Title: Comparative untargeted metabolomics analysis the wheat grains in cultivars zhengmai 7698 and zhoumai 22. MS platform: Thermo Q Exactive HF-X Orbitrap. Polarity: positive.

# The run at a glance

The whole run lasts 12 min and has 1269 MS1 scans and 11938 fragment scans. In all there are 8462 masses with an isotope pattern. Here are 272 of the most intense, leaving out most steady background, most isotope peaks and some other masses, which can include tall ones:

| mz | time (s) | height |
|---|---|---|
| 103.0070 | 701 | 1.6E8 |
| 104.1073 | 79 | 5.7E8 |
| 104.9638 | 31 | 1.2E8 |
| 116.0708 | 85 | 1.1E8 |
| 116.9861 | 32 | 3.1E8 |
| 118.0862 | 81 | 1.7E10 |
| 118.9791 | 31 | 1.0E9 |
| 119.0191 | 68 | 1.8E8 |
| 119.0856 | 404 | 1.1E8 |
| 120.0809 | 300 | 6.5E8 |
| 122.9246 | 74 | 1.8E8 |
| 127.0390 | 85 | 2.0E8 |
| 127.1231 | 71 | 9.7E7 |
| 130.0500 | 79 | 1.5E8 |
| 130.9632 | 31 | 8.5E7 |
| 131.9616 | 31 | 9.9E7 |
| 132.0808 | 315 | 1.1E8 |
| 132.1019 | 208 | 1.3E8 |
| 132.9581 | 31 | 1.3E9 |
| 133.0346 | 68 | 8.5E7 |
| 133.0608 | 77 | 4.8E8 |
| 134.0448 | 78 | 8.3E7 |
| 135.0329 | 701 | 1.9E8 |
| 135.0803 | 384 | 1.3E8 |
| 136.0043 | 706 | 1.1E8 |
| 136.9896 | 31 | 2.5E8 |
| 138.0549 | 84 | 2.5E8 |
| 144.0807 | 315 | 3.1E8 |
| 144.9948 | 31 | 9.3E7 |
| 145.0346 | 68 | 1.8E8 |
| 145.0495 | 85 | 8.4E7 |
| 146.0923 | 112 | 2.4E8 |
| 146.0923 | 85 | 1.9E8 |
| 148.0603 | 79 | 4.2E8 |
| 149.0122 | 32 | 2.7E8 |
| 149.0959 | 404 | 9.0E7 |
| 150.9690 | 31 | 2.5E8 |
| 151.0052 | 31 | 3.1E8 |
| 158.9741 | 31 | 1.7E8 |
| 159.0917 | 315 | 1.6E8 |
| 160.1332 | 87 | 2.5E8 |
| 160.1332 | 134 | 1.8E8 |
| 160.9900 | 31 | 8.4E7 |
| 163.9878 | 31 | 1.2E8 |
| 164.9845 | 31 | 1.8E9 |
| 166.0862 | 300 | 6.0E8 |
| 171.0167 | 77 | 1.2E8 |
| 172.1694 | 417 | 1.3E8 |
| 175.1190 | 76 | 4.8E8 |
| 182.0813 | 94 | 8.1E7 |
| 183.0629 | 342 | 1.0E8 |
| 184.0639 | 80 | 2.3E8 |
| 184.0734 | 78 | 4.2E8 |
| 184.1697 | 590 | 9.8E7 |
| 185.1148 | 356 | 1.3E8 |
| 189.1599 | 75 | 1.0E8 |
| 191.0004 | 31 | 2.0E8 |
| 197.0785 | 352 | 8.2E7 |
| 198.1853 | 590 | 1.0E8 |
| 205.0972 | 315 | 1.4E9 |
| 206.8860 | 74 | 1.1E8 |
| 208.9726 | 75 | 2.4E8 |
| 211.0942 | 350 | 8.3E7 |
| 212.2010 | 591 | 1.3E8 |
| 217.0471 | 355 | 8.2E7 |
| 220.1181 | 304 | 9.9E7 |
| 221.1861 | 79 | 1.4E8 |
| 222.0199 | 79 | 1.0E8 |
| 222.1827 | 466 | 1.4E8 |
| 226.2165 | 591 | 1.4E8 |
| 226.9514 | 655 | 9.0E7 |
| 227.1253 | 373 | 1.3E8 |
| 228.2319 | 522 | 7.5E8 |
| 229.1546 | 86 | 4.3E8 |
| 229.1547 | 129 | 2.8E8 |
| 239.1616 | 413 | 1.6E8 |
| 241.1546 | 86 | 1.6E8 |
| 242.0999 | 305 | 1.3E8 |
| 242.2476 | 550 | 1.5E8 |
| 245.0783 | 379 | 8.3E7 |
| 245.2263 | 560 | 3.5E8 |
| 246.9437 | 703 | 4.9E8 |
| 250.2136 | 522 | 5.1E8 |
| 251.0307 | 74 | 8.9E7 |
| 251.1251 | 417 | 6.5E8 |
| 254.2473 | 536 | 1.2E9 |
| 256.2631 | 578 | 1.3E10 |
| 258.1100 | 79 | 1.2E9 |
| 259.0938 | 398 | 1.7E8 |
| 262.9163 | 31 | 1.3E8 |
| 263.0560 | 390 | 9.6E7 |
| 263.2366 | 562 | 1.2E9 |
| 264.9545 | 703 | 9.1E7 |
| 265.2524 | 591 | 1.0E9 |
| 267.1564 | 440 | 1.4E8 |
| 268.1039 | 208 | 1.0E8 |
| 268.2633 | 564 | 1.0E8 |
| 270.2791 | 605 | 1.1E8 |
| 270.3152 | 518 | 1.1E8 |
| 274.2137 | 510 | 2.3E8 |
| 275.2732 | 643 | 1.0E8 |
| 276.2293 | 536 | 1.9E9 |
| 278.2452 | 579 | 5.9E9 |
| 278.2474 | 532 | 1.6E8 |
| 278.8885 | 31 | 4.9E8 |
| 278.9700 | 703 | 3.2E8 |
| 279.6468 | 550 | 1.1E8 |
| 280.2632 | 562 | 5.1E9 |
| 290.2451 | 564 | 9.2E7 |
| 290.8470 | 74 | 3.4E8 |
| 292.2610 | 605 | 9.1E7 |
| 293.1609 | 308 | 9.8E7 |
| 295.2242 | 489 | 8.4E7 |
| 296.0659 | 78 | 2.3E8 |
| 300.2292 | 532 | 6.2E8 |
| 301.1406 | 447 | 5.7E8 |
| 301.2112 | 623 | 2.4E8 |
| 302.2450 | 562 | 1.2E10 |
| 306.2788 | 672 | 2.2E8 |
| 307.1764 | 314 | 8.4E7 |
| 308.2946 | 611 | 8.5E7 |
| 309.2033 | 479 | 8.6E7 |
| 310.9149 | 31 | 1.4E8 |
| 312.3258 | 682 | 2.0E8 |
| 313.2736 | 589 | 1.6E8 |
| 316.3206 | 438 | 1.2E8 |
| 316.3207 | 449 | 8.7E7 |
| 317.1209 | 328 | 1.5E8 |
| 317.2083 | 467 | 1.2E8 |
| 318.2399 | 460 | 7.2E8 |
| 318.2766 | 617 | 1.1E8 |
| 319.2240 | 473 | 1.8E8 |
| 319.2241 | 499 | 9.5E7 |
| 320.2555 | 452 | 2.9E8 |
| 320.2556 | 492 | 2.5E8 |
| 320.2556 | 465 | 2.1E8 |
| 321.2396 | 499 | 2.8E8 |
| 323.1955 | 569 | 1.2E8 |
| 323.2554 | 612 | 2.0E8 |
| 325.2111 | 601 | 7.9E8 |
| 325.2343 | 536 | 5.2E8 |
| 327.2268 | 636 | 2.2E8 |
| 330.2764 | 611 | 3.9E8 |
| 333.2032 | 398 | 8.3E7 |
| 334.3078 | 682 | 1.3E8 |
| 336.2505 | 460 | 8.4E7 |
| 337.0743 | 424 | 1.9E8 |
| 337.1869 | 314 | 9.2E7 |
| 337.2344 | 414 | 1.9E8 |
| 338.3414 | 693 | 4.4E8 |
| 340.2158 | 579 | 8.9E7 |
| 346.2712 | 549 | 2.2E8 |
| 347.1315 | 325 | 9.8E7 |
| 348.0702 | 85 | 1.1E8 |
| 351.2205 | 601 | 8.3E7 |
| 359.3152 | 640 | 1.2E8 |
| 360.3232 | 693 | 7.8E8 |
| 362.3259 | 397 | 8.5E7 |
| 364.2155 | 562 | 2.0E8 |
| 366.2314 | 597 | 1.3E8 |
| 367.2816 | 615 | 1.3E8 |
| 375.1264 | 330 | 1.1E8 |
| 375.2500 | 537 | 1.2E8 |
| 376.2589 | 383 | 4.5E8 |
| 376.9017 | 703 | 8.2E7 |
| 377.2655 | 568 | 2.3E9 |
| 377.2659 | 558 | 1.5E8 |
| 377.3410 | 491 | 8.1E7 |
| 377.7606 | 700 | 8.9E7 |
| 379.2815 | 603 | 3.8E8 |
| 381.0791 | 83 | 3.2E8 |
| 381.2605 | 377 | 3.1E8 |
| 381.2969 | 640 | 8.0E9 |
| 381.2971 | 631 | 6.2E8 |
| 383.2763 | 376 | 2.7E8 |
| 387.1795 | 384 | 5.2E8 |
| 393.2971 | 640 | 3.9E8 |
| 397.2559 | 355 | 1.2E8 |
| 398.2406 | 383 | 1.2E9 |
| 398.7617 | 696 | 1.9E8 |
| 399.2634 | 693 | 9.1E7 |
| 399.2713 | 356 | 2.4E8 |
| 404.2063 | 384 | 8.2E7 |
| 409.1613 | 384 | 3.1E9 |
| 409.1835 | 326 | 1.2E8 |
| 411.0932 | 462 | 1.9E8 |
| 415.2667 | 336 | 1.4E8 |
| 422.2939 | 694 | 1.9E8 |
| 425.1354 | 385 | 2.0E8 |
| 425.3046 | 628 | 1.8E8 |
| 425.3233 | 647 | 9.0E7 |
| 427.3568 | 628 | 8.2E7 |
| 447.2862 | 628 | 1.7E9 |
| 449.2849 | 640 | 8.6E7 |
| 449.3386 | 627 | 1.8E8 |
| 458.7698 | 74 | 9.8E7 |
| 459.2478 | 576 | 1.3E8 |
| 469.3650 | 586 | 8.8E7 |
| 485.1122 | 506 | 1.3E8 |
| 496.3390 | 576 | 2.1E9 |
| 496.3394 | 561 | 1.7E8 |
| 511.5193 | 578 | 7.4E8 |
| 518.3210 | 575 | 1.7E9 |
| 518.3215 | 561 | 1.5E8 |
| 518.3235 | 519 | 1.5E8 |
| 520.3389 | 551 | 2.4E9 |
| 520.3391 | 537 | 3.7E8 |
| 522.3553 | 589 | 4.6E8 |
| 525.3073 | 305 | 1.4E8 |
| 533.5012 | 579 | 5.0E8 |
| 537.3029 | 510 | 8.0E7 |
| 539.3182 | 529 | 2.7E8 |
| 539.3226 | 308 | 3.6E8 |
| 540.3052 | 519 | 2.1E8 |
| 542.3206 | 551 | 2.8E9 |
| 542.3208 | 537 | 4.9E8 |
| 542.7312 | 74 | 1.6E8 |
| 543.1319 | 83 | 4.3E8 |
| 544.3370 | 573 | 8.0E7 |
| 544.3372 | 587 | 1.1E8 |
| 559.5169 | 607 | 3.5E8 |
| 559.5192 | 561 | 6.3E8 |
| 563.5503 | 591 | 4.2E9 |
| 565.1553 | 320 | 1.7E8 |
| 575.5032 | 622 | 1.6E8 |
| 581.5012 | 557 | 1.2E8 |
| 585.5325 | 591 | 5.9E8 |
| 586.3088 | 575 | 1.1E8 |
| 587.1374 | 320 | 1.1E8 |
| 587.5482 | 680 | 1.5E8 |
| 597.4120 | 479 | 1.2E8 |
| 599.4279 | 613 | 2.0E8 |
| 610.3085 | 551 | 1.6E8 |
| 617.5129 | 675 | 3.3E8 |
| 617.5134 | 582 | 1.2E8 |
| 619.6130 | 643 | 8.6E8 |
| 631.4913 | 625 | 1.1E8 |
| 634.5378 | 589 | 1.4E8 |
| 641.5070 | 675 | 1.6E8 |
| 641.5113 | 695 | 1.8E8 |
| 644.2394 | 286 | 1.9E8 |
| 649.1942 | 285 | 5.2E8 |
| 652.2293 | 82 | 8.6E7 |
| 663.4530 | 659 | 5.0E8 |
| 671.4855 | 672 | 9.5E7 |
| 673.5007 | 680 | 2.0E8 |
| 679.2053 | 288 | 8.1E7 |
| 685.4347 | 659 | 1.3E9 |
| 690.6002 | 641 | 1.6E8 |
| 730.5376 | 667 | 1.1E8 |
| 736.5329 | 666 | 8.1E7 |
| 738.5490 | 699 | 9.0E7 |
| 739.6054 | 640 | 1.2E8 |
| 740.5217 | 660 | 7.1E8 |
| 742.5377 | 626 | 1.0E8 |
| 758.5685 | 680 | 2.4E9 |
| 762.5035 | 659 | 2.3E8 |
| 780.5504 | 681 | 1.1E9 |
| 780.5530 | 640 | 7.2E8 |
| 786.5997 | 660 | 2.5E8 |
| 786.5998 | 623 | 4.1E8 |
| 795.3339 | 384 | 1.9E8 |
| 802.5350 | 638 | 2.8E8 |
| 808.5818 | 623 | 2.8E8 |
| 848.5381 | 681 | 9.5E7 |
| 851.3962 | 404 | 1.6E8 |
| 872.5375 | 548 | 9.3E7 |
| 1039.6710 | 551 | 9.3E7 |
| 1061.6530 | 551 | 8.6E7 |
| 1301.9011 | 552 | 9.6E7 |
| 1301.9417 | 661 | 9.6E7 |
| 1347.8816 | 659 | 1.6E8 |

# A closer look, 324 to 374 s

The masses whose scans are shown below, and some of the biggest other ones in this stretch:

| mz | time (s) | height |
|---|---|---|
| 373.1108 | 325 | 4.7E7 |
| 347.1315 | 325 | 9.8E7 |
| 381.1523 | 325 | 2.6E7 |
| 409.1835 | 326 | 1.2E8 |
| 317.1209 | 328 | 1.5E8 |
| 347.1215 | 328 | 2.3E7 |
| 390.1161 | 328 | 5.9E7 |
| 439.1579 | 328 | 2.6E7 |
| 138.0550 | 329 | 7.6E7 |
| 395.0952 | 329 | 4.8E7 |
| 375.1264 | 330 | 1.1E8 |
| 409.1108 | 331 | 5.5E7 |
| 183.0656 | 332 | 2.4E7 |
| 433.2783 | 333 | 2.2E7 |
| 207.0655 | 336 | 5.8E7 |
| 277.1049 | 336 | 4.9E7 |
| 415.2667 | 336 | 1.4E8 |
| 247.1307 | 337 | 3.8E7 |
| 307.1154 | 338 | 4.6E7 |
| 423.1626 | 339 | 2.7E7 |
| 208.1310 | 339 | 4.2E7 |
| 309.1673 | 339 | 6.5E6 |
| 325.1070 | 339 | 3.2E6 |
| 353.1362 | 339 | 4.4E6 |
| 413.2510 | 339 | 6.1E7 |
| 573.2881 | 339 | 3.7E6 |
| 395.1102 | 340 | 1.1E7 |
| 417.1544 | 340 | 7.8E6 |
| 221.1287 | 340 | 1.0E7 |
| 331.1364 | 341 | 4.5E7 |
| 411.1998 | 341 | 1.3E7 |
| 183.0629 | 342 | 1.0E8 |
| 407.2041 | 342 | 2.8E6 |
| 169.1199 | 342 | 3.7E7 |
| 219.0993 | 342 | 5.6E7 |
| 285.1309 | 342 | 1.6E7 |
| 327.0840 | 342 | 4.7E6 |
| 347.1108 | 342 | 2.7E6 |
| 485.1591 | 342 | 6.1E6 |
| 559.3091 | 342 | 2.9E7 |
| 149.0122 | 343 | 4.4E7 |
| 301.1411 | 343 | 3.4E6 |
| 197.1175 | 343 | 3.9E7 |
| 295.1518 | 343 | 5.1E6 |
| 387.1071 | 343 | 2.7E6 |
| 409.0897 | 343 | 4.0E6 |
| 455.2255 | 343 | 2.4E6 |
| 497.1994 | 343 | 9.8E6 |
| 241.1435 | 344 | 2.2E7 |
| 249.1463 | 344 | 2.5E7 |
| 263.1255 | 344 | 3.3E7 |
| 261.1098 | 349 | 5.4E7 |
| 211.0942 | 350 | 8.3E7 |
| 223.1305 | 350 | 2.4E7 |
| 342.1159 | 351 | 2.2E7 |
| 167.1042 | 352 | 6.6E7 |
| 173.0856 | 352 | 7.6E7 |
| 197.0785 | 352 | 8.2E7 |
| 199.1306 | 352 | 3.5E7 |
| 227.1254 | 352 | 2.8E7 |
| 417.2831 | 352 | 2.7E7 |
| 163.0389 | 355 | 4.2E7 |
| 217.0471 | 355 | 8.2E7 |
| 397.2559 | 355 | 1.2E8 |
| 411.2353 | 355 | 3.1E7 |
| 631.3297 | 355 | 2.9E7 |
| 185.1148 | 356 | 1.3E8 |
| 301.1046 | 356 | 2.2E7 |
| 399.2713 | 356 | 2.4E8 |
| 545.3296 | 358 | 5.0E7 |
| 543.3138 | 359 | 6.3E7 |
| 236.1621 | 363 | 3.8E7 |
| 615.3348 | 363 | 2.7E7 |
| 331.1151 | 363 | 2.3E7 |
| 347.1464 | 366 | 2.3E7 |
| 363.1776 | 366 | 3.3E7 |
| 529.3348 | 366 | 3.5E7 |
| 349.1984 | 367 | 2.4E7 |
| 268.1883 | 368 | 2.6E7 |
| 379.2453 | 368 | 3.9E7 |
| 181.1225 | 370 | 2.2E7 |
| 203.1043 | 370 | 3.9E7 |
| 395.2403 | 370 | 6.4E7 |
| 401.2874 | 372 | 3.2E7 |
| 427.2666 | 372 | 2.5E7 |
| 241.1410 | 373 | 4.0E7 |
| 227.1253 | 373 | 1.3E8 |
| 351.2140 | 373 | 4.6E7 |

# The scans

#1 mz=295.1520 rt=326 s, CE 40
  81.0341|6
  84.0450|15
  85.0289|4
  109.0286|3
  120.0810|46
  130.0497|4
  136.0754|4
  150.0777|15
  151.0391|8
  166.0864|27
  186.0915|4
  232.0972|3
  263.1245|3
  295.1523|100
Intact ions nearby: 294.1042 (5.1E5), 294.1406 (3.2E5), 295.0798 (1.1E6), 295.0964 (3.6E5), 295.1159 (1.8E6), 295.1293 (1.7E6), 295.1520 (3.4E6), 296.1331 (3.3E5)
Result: By mass alone: 130.0497 C5H8NO3+, 120.0810 C8H10N+, 85.0289 C4H5O2+, 84.0450 C4H6NO+, 81.0341 C5H5O+. Often a marker: 120.0810 (phenylalanine immonium), 84.0450 (glutamate or glutamine fragment); isomers are possible. The spectrum may be mixed.

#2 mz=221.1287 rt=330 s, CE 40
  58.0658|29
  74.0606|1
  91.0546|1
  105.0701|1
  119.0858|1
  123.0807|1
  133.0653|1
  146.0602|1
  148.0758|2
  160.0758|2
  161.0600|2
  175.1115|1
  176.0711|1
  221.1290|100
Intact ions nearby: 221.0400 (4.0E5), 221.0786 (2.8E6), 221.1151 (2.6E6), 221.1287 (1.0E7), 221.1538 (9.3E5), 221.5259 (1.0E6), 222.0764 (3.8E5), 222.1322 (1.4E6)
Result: Tentatively O=c1cccc2n1CC1CC2CN(CO)C1 (C12H16N2O2, [M+H]+).
Annotated peaks:
- 58.0658 C3H8N+
- 74.0606 C3H8NO+
- 148.0758 C9H10NO+
- 160.0758 C10H10NO+
- 161.0600 C10H9O2+
- 221.1290 precursor
Possible structures for C12H16N2O2 [M+H]+ (probability):
- O=c1cccc2n1CC1CC2CN(CO)C1 (0.64)
- something else (0.36)

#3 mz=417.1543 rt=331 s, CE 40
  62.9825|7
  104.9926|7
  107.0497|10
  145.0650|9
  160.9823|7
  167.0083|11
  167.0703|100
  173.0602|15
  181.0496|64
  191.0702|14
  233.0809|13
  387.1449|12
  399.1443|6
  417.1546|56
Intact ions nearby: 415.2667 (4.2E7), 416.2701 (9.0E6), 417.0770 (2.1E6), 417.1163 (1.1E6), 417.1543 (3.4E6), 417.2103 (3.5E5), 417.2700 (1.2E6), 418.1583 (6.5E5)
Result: The ion is C22H25O8+.
Annotated peaks:
- 107.0497 C7H7O+
- 145.0650 C10H9O+
- 167.0703 C9H11O3+
- 173.0602 C11H9O2+
- 181.0496 C9H9O4+
- 191.0702 C11H11O3+
- 233.0809 C13H13O4+
- 387.1449 C21H23O7+
- 399.1443 C22H23O7+
- 417.1546 precursor

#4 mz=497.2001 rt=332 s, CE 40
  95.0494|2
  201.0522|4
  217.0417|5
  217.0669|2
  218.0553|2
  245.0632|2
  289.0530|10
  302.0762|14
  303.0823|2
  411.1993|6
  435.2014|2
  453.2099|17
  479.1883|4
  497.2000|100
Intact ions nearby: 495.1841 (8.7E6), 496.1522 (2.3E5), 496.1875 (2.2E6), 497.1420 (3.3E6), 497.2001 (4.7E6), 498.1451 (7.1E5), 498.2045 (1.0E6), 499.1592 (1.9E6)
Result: Ion C22H34NaO11+, likely [M+Na]+ of C22H34O11; structure open. A better scan would help confirm this.
Annotated peaks:
- 95.0494 C6H7O+
- 201.0522 C10H10NaO3+
- 218.0553 C10H11NaO4+•
- 245.0632 C8H14NaO7+
- 289.0530 C9H14NaO9+
- 411.1993 C19H32NaO8+
- 435.2014 C21H32NaO8+
- 453.2099 C21H34NaO9+
- 479.1883 C22H32NaO10+
- 497.2000 precursor

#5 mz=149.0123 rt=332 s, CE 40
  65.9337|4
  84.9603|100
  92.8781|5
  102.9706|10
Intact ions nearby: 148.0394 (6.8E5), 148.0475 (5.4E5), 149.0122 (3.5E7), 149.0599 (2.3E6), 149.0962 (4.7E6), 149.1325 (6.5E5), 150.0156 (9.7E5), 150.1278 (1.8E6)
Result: Tentative composition C3H11KO2P+.

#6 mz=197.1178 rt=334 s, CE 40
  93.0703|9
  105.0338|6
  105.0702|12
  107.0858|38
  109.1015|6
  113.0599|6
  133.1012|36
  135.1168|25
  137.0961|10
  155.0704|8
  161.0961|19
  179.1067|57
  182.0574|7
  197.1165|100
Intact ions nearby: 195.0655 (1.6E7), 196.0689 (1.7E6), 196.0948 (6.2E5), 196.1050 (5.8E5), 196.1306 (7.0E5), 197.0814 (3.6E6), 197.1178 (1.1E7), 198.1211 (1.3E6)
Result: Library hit: Loliolide; C11H16O3; [M+H]+; C12(C)CC(O)CC(C)(C)C1=CC(=O)O2.
Annotated peaks:
- 93.0703 C7H9+
- 105.0702 C8H9+
- 107.0858 C8H11+
- 109.1015 C8H13+
- 113.0599 C6H9O2+
- 133.1012 C10H13+
- 135.1168 C10H15+
- 137.0961 C9H13O+
- 161.0961 C11H13O+
- 179.1067 C11H15O2+
- 197.1165 precursor

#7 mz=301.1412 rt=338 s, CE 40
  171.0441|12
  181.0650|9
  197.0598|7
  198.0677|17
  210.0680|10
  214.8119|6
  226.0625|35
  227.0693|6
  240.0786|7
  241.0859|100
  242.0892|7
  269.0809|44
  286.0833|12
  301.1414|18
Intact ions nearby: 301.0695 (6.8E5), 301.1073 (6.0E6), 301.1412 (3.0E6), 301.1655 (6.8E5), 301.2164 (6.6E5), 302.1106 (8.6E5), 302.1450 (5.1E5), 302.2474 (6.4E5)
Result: Tentative composition C16H22NaO4+. May be an in-source fragment. Some main peaks are unassigned, so the spectrum may be mixed. The spectrum may be mixed.

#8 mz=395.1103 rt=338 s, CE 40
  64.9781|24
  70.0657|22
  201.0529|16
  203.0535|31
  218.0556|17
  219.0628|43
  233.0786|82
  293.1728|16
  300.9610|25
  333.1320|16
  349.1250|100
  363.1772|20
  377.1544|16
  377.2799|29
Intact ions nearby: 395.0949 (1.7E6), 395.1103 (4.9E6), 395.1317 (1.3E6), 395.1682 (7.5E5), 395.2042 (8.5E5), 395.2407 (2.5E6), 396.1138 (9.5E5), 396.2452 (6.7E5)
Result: By mass alone: 70.0657 C4H8N+. Often a marker: 70.0657 (proline immonium); isomers are possible. The spectrum may be mixed.

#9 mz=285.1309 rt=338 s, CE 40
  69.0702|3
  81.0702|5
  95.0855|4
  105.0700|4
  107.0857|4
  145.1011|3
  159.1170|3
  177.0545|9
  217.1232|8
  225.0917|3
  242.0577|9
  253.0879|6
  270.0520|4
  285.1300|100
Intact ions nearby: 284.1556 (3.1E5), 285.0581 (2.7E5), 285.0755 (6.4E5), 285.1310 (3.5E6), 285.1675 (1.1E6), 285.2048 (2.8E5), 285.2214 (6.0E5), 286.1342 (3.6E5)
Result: By mass alone: 159.1170 C12H15+, 145.1011 C11H13+, 107.0857 C8H11+, 105.0700 C8H9+, 95.0855 C7H11+, 81.0702 C6H9+, 69.0702 C5H9+. The spectrum may be mixed.

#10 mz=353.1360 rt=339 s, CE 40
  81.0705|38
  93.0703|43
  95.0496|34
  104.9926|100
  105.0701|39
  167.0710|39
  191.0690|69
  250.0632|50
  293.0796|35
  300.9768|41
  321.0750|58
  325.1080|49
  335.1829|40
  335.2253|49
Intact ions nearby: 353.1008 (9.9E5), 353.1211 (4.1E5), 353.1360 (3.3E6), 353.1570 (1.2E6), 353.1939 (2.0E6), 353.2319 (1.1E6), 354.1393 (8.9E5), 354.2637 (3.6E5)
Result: By mass alone: 105.0701 C8H9+, 95.0496 C6H7O+, 93.0703 C7H9+, 81.0705 C6H9+. The spectrum may be mixed.

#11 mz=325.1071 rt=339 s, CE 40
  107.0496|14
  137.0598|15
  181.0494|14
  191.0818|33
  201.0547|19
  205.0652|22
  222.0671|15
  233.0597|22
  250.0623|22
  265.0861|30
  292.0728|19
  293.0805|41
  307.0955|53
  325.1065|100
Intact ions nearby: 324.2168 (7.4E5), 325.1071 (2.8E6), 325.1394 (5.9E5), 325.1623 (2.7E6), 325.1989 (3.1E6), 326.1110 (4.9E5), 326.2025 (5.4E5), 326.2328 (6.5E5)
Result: The ion is C19H17O5+. The spectrum may be mixed.
Annotated peaks:
- 107.0496 C7H7O+
- 137.0598 C8H9O2+
- 181.0494 C9H9O4+
- 201.0547 C12H9O3+
- 205.0652 C15H9O+
- 222.0671 C15H10O2+•
- 233.0597 C16H9O2+
- 250.0623 C16H10O3+•
- 265.0861 C17H13O3+
- 292.0728 C18H12O4+•
- 293.0805 C18H13O4+
- 325.1065 precursor
Possible structures (probability):
- COc1cc(-c2cc3cc(C=CC=O)cc(OC)c3o2)ccc1O as [M+H]+ (0.10)
- Decarboxylated 8,5'-diferulic acid, COc1cc(C=Cc2cc(C=CC(=O)O)cc(OC)c2O)ccc1O as [M+H-H2O]+ (0.05)
- something else (0.85)

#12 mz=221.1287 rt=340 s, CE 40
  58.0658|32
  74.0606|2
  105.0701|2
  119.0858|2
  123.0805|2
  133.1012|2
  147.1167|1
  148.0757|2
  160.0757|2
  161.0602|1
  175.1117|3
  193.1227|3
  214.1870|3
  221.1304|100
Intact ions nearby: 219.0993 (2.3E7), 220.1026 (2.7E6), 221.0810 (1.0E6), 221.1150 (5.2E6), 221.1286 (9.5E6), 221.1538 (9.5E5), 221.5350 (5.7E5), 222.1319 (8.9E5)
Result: Tentatively O=c1cccc2n1CC1CC2CN(CO)C1 (C12H16N2O2, [M+H]+). The spectrum may be mixed.
Annotated peaks:
- 58.0658 C3H8N+
- 74.0606 C3H8NO+
- 105.0701 C8H9+
- 119.0858 C9H11+
- 123.0805 C8H11O+
- 133.1012 C10H13+
- 148.0757 C9H10NO+
- 160.0757 C10H10NO+
- 221.1304 precursor
Possible structures for C12H16N2O2 [M+H]+ (probability):
- O=c1cccc2n1CC1CC2CN(CO)C1 (0.62)
- something else (0.38)

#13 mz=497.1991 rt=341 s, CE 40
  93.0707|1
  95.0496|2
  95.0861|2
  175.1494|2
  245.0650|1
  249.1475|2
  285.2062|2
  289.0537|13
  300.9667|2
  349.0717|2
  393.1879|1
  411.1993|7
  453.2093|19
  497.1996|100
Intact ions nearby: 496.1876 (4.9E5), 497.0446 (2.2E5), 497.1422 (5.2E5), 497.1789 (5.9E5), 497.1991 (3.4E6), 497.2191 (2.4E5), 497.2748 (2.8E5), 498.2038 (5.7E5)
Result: Ion C22H34NaO11+, likely [M+Na]+ of C22H34O11; structure open.
Annotated peaks:
- 93.0707 C7H9+
- 95.0496 C6H7O+
- 95.0861 C7H11+
- 175.1494 C13H19+
- 249.1475 C13H22NaO3+
- 285.2062 C16H29O4+
- 289.0537 C9H14NaO9+
- 393.1879 C19H30NaO7+
- 411.1993 C19H32NaO8+
- 453.2093 C21H34NaO9+
- 497.1996 precursor

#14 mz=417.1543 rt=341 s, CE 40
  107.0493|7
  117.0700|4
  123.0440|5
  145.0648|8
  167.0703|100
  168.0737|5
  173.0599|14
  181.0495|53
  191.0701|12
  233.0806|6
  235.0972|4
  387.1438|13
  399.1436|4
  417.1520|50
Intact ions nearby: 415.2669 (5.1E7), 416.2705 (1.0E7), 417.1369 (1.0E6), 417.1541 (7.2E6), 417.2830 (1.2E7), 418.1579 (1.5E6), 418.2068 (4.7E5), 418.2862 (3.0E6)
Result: The ion is C22H25O8+.
Annotated peaks:
- 107.0493 C7H7O+
- 117.0700 C9H9+
- 123.0440 C7H7O2+
- 145.0648 C10H9O+
- 167.0703 C9H11O3+
- 173.0599 C11H9O2+
- 181.0495 C9H9O4+
- 191.0701 C11H11O3+
- 233.0806 C13H13O4+
- 387.1438 C21H23O7+
- 399.1436 C22H23O7+
- 417.1520 precursor
Possible structures for C22H26O9 [M+H-H2O]+ (probability):
- Ciwujiatone, COc1cc(C(=O)C2COC(c3cc(OC)c(O)c(OC)c3)C2CO)cc(OC)c1O (0.34)
- something else (0.66)

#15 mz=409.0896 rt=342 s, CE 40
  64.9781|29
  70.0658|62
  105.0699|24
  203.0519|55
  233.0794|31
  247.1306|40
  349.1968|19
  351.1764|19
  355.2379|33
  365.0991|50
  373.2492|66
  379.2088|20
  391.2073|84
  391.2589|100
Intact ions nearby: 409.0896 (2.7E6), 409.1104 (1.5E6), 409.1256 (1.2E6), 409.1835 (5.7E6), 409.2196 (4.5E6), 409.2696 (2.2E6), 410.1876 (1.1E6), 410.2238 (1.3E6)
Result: By mass alone: 105.0699 C8H9+, 70.0658 C4H8N+. Often a marker: 70.0658 (proline immonium); isomers are possible. The spectrum may be mixed.

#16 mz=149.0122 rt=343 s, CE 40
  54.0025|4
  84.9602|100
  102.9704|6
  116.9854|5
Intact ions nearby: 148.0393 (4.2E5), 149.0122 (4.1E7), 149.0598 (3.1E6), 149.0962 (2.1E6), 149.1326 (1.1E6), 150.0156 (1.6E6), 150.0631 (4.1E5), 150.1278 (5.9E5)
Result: Likely inorganic or metal-containing ion.

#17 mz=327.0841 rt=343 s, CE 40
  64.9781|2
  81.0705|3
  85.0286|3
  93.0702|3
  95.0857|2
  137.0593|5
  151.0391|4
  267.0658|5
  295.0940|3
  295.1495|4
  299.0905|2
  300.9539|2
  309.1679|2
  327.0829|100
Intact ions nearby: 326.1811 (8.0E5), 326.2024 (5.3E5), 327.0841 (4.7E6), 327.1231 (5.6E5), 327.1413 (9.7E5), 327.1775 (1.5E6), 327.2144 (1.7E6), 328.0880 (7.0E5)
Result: Tentative composition C16H16NaO6+. The spectrum may be mixed.
Annotated peaks:
- 81.0705 C6H9+
- 85.0286 C4H5O2+
- 93.0702 C7H9+
- 95.0857 C7H11+
- 137.0593 C8H9O2+
- 151.0391 C8H7O3+
- 267.0658 C16H11O4+
- 299.0905 C15H16NaO5+
- 327.0829 precursor

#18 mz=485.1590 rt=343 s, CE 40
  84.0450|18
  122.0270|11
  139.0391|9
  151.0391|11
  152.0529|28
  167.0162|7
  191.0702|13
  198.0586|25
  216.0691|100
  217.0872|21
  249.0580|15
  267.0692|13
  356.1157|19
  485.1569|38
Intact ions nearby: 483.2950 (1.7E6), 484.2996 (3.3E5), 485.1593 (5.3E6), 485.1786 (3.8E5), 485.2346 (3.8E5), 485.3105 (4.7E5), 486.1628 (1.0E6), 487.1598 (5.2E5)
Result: Losses from the precursor: C5H7NO3 to 356.1157. Tentative formulas, best first: C21H29N2O9S+, score 0.52. Assuming C21H29N2O9S+: assigned ions: 267.0692 C13H15O4S+, 249.0580 C13H13O3S+, 217.0872 C13H13O3+, 216.0691 C9H14NO3S+, 198.0586 C9H12NO2S+, 191.0702 C11H11O3+, 167.0162 C8H7O2S+, 152.0529 C8H10NS+, 151.0391 C8H7O3+, 139.0391 C7H7O3+, 122.0270 C3H8NO2S+, 84.0450 C4H6NO+.

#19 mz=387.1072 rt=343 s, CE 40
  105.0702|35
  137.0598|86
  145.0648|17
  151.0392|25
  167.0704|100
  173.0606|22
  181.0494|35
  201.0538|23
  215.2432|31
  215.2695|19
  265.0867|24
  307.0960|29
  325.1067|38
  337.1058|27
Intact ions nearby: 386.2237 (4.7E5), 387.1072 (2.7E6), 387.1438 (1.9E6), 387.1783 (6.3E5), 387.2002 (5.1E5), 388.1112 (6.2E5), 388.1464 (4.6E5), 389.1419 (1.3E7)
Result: Ion C20H19O8+, likely [M+H]+ of C20H18O8; structure open. The spectrum may be mixed.
Annotated peaks:
- 105.0702 C8H9+
- 137.0598 C8H9O2+
- 145.0648 C10H9O+
- 151.0392 C8H7O3+
- 167.0704 C9H11O3+
- 173.0606 C11H9O2+
- 181.0494 C9H9O4+
- 265.0867 C17H13O3+
- 307.0960 C19H15O4+
- 325.1067 C19H17O5+
Possible structures for C20H18O8 [M+H]+ (probability):
- DCA-CC, COc1cc(C2Oc3c(OC)cc(C=CC(=O)O)cc3C2C(=O)O)ccc1O (0.08)
- Dehydrodiferulic dilactone, COc1cc(C2OC(=O)C3C(c4ccc(O)c(OC)c4)OC(=O)C23)ccc1O (0.07)
- something else (0.85)

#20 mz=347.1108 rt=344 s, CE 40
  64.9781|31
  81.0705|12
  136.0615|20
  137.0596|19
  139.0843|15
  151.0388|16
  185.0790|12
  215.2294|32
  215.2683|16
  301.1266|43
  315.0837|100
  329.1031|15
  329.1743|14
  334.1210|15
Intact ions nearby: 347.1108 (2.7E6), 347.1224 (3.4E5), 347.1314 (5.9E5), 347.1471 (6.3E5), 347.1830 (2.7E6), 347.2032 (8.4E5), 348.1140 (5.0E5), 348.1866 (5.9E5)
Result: By mass alone: 81.0705 C6H9+. The spectrum may be mixed.

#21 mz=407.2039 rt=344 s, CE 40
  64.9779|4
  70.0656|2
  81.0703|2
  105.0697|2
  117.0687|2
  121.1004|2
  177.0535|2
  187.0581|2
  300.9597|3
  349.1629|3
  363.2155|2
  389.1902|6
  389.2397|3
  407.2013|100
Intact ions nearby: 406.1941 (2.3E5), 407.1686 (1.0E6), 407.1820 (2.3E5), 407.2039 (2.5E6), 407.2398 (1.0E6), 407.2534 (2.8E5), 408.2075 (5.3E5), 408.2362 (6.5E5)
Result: By mass alone: 105.0697 C8H9+, 81.0703 C6H9+, 70.0656 C4H8N+. Often a marker: 70.0656 (proline immonium); isomers are possible. The spectrum may be mixed.

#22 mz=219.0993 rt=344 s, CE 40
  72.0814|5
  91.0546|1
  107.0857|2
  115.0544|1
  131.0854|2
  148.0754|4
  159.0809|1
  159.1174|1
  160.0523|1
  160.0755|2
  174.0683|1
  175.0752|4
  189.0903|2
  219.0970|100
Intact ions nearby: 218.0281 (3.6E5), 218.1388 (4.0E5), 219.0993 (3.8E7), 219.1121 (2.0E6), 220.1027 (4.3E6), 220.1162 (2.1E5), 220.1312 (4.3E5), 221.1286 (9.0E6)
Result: Comes out with scan 6, and the two masses fit one molecule, C11H16O3, as [M+H]+ there and [M+Na]+ here. Going by this scan only: Losses from the precursor: CH2O to 189.0903. By mass alone: 107.0857 C8H11+, 91.0546 C7H7+, 72.0814 C4H10N+. Often a marker: 91.0546 (benzyl or tropylium); isomers are possible.

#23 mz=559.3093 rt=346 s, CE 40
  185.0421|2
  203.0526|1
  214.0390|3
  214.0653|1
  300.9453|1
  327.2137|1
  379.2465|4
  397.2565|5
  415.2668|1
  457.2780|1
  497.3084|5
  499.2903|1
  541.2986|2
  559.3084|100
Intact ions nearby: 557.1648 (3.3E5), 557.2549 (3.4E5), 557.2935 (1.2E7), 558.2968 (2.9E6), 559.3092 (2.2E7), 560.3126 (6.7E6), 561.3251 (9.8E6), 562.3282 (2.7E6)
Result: Tentative composition C26H48NaO11+.
Annotated peaks:
- 185.0421 C6H10NaO5+
- 203.0526 C6H12NaO6+
- 327.2137 C16H32NaO5+
- 379.2465 C20H36NaO5+
- 397.2565 C20H38NaO6+
- 415.2668 C20H40NaO7+
- 457.2780 C22H42NaO8+
- 497.3084 C25H46NaO8+
- 541.2986 C26H46NaO10+
- 559.3084 precursor

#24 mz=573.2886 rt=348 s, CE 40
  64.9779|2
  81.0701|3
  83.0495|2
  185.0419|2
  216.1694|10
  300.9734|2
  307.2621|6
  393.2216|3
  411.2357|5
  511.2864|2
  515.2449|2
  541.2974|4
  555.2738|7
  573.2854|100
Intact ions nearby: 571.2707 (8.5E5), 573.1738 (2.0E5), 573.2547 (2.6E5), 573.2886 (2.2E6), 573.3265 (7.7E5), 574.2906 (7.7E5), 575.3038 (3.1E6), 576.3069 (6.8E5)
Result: Losses from the precursor: C6H10O5 to 411.2357. By mass alone: 83.0495 C5H7O+, 81.0701 C6H9+.

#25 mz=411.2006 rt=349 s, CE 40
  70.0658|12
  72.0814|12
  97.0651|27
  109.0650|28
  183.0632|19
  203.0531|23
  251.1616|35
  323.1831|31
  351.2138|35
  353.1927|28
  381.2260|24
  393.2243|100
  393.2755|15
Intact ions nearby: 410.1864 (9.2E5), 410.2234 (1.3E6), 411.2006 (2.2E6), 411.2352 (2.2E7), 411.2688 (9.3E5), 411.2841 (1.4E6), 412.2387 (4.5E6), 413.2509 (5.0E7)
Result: By mass alone: 97.0651 C6H9O+, 72.0814 C4H10N+, 70.0658 C4H8N+. The spectrum may be mixed.

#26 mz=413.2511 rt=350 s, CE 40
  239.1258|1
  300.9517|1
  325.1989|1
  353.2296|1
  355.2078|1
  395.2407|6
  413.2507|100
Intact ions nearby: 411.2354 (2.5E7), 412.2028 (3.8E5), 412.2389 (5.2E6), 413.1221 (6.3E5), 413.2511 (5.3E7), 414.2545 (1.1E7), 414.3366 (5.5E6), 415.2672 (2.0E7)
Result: Ion C20H38NaO7+, likely [M+Na]+ of C20H38O7; structure open.
Annotated peaks:
- 239.1258 C11H20NaO4+
- 325.1989 C16H30NaO5+
- 353.2296 C18H34NaO5+
- 395.2407 C20H36NaO6+
- 413.2507 precursor

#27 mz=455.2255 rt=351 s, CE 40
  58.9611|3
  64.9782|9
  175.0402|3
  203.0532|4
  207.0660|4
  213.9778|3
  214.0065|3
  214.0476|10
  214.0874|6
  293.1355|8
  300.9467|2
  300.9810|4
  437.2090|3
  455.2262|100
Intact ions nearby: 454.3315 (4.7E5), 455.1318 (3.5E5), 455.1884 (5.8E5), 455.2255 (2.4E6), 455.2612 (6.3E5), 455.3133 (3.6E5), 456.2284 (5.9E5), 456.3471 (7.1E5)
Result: No annotation.

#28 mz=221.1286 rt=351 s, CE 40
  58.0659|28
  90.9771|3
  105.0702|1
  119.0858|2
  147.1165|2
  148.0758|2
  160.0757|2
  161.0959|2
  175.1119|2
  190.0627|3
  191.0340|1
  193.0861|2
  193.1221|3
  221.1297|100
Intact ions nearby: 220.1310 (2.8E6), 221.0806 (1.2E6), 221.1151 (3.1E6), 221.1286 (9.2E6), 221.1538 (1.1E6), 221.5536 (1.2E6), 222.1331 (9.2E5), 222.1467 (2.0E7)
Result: Tentatively O=c1cccc2n1CC1CC2CN(CO)C1 (C12H16N2O2, [M+H]+).
Annotated peaks:
- 58.0659 C3H8N+
- 105.0702 C8H9+
- 119.0858 C9H11+
- 147.1165 C11H15+
- 148.0758 C9H10NO+
- 160.0757 C10H10NO+
- 161.0959 C11H13O+
- 221.1297 precursor
Possible structures for C12H16N2O2 [M+H]+ (probability):
- O=c1cccc2n1CC1CC2CN(CO)C1 (0.62)
- something else (0.38)

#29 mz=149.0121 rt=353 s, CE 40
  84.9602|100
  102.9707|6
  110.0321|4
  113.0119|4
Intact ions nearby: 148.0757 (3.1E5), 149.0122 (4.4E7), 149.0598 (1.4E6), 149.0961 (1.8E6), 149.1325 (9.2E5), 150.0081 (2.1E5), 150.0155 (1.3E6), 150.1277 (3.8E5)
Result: Likely inorganic or metal-containing ion.

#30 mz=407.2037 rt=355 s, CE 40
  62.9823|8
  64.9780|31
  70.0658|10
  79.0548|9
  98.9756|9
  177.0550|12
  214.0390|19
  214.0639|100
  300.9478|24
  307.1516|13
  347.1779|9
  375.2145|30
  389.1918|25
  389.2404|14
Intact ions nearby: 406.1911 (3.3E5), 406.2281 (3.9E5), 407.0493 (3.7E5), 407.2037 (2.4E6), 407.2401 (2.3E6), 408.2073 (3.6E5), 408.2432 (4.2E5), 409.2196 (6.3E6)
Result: By mass alone: 79.0548 C6H7+, 70.0658 C4H8N+. The spectrum may be mixed.

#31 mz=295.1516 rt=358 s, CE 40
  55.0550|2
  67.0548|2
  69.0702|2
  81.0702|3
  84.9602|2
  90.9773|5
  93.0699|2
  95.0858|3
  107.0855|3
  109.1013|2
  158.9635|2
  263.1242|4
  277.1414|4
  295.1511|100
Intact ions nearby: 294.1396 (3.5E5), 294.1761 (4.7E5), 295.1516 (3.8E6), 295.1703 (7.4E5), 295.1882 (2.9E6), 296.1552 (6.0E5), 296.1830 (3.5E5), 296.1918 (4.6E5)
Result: The ion is C14H24NaO5+. Another ion of the same compound would help confirm this. The spectrum may be mixed.
Annotated peaks:
- 55.0550 C4H7+
- 67.0548 C5H7+
- 69.0702 C5H9+
- 81.0702 C6H9+
- 93.0699 C7H9+
- 95.0858 C7H11+
- 107.0855 C8H11+
- 109.1013 C8H13+
- 277.1414 C14H22NaO4+
- 295.1511 precursor

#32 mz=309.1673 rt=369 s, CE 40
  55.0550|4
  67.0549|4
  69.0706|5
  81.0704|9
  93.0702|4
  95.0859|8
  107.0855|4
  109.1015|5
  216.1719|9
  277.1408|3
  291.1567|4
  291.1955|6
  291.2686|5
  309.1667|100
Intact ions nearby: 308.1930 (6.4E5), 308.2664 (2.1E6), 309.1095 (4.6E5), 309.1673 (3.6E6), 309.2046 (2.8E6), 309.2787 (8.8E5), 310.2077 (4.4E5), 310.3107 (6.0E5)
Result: Ion C15H26NaO5+, likely [M+Na]+ of C15H26O5; structure open. A better scan would help confirm this. The spectrum may be mixed.
Annotated peaks:
- 55.0550 C4H7+
- 67.0549 C5H7+
- 69.0706 C5H9+
- 81.0704 C6H9+
- 93.0702 C7H9+
- 95.0859 C7H11+
- 107.0855 C8H11+
- 109.1015 C8H13+
- 277.1408 C14H22NaO4+
- 291.1567 C15H24NaO4+
- 309.1667 precursor

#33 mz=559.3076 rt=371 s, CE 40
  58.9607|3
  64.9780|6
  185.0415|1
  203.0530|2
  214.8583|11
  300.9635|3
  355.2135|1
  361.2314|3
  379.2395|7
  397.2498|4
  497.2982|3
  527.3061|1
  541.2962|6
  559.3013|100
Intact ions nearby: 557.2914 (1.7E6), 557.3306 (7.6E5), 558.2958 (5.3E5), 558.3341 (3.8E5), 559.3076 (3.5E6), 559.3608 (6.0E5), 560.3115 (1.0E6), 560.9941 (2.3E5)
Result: Unassigned.

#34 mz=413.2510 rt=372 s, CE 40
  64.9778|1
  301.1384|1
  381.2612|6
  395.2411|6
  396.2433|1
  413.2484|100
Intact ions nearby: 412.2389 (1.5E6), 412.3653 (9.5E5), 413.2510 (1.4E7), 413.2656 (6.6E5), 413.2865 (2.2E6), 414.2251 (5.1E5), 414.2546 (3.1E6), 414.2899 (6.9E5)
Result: Losses from the precursor: H2O to 395.2411. Tentative formulas, best first: C20H38NaO7+, score 0.72. Top candidate: [M+Na]+ of C20H38O7.

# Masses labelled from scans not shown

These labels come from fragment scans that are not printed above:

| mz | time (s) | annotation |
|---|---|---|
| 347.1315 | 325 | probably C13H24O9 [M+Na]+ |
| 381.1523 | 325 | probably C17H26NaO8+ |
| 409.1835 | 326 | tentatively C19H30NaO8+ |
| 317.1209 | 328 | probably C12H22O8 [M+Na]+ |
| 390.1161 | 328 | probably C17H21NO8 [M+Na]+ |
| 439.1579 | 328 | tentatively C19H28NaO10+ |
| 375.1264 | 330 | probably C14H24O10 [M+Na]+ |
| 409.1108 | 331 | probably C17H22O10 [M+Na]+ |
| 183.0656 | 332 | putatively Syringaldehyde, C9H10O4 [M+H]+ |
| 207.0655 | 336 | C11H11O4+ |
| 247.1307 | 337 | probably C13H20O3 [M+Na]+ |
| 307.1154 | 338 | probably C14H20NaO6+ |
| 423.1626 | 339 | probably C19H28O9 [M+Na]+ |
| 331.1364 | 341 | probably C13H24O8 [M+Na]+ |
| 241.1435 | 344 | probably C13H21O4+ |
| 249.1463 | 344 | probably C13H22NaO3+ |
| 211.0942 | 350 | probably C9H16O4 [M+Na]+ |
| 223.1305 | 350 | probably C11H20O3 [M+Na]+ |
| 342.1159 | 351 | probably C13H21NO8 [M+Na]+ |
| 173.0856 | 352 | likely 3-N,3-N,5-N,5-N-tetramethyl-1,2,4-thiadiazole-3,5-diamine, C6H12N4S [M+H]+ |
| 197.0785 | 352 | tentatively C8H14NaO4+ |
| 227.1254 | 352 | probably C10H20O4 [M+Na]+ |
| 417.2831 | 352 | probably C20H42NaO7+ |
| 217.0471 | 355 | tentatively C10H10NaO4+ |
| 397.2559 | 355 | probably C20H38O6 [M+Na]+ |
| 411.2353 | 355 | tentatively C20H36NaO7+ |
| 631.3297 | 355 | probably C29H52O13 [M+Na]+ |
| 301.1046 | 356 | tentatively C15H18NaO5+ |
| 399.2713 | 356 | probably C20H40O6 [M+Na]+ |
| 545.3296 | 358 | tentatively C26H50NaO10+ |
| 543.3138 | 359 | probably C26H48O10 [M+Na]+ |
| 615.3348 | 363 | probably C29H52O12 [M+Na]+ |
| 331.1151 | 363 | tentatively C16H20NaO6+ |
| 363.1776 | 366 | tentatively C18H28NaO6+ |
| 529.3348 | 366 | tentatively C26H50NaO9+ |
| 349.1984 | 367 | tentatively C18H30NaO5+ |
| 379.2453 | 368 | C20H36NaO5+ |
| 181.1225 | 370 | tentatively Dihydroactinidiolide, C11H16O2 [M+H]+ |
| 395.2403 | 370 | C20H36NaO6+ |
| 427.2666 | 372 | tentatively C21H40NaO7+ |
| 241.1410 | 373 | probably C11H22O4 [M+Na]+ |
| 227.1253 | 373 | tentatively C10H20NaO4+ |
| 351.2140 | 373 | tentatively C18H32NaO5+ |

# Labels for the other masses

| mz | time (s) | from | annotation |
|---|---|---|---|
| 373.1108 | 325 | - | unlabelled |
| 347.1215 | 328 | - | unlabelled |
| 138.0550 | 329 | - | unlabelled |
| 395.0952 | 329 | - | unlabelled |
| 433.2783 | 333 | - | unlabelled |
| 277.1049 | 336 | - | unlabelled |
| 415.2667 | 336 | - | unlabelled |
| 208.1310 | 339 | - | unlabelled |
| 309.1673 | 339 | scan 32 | probably C15H26O5 [M+Na]+ (the spectrum may be mixed) |
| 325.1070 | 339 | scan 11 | C19H17O5+ (the spectrum may be mixed) |
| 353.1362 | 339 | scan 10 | unlabelled |
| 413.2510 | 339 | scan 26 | probably C20H38O7 [M+Na]+ |
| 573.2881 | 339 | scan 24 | unlabelled |
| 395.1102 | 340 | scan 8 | unlabelled |
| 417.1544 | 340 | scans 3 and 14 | C22H25O8+ |
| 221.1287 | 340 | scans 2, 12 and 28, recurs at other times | tentatively O=c1cccc2n1CC1CC2CN(CO)C1, C12H16N2O2 [M+H]+ (perhaps background, or a peak's tail) |
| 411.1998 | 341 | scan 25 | unlabelled |
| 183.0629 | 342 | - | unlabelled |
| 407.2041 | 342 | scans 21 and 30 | unlabelled |
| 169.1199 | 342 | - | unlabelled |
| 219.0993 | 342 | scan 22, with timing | probably [M+Na]+ of the molecule that gives 197.1175 (putatively Loliolide) |
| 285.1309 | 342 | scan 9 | unlabelled |
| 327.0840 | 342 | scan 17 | tentatively C16H16NaO6+ (the spectrum may be mixed) |
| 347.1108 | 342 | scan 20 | unlabelled |
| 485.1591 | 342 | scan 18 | unlabelled |
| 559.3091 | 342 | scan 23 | tentatively C26H48NaO11+ |
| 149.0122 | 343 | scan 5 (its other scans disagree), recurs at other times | tentatively C3H11KO2P+ (perhaps background, or a peak's tail) |
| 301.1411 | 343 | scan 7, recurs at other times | tentatively C16H22NaO4+ (the spectrum may be mixed) (perhaps background, or a peak's tail) |
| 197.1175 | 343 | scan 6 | putatively Loliolide, C11H16O3 [M+H]+ |
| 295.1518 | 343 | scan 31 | probably C14H24NaO5+ (the spectrum may be mixed) |
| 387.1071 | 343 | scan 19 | probably C20H18O8 [M+H]+ (the spectrum may be mixed) |
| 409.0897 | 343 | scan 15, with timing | probably [M+Na]+ of the molecule that gives 387.1071 (C20H18O8) |
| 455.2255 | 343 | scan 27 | unlabelled |
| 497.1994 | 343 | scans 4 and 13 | probably C22H34O11 [M+Na]+ |
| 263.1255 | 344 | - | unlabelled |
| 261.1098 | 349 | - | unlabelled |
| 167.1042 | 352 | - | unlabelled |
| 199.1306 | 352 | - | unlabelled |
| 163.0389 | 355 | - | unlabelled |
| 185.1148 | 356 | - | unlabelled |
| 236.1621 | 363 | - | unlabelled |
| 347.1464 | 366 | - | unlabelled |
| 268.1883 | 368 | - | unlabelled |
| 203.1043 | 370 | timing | probably [M+Na]+ of the molecule that gives 181.1225 (tentatively Dihydroactinidiolide) |
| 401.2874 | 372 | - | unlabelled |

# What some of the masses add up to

- At 343 s, 2 masses probably come from one molecule, putatively Loliolide (C11H16O3): 197.1175 [M+H]+ and 219.0993 [M+Na]+.
- At 343 s, 2 masses probably come from one molecule, C20H18O8: 387.1071 [M+H]+ and 409.0897 [M+Na]+.
- At 370 s, 2 masses probably come from one molecule, tentatively Dihydroactinidiolide (C11H16O2): 181.1225 [M+H]+ and 203.1043 [M+Na]+.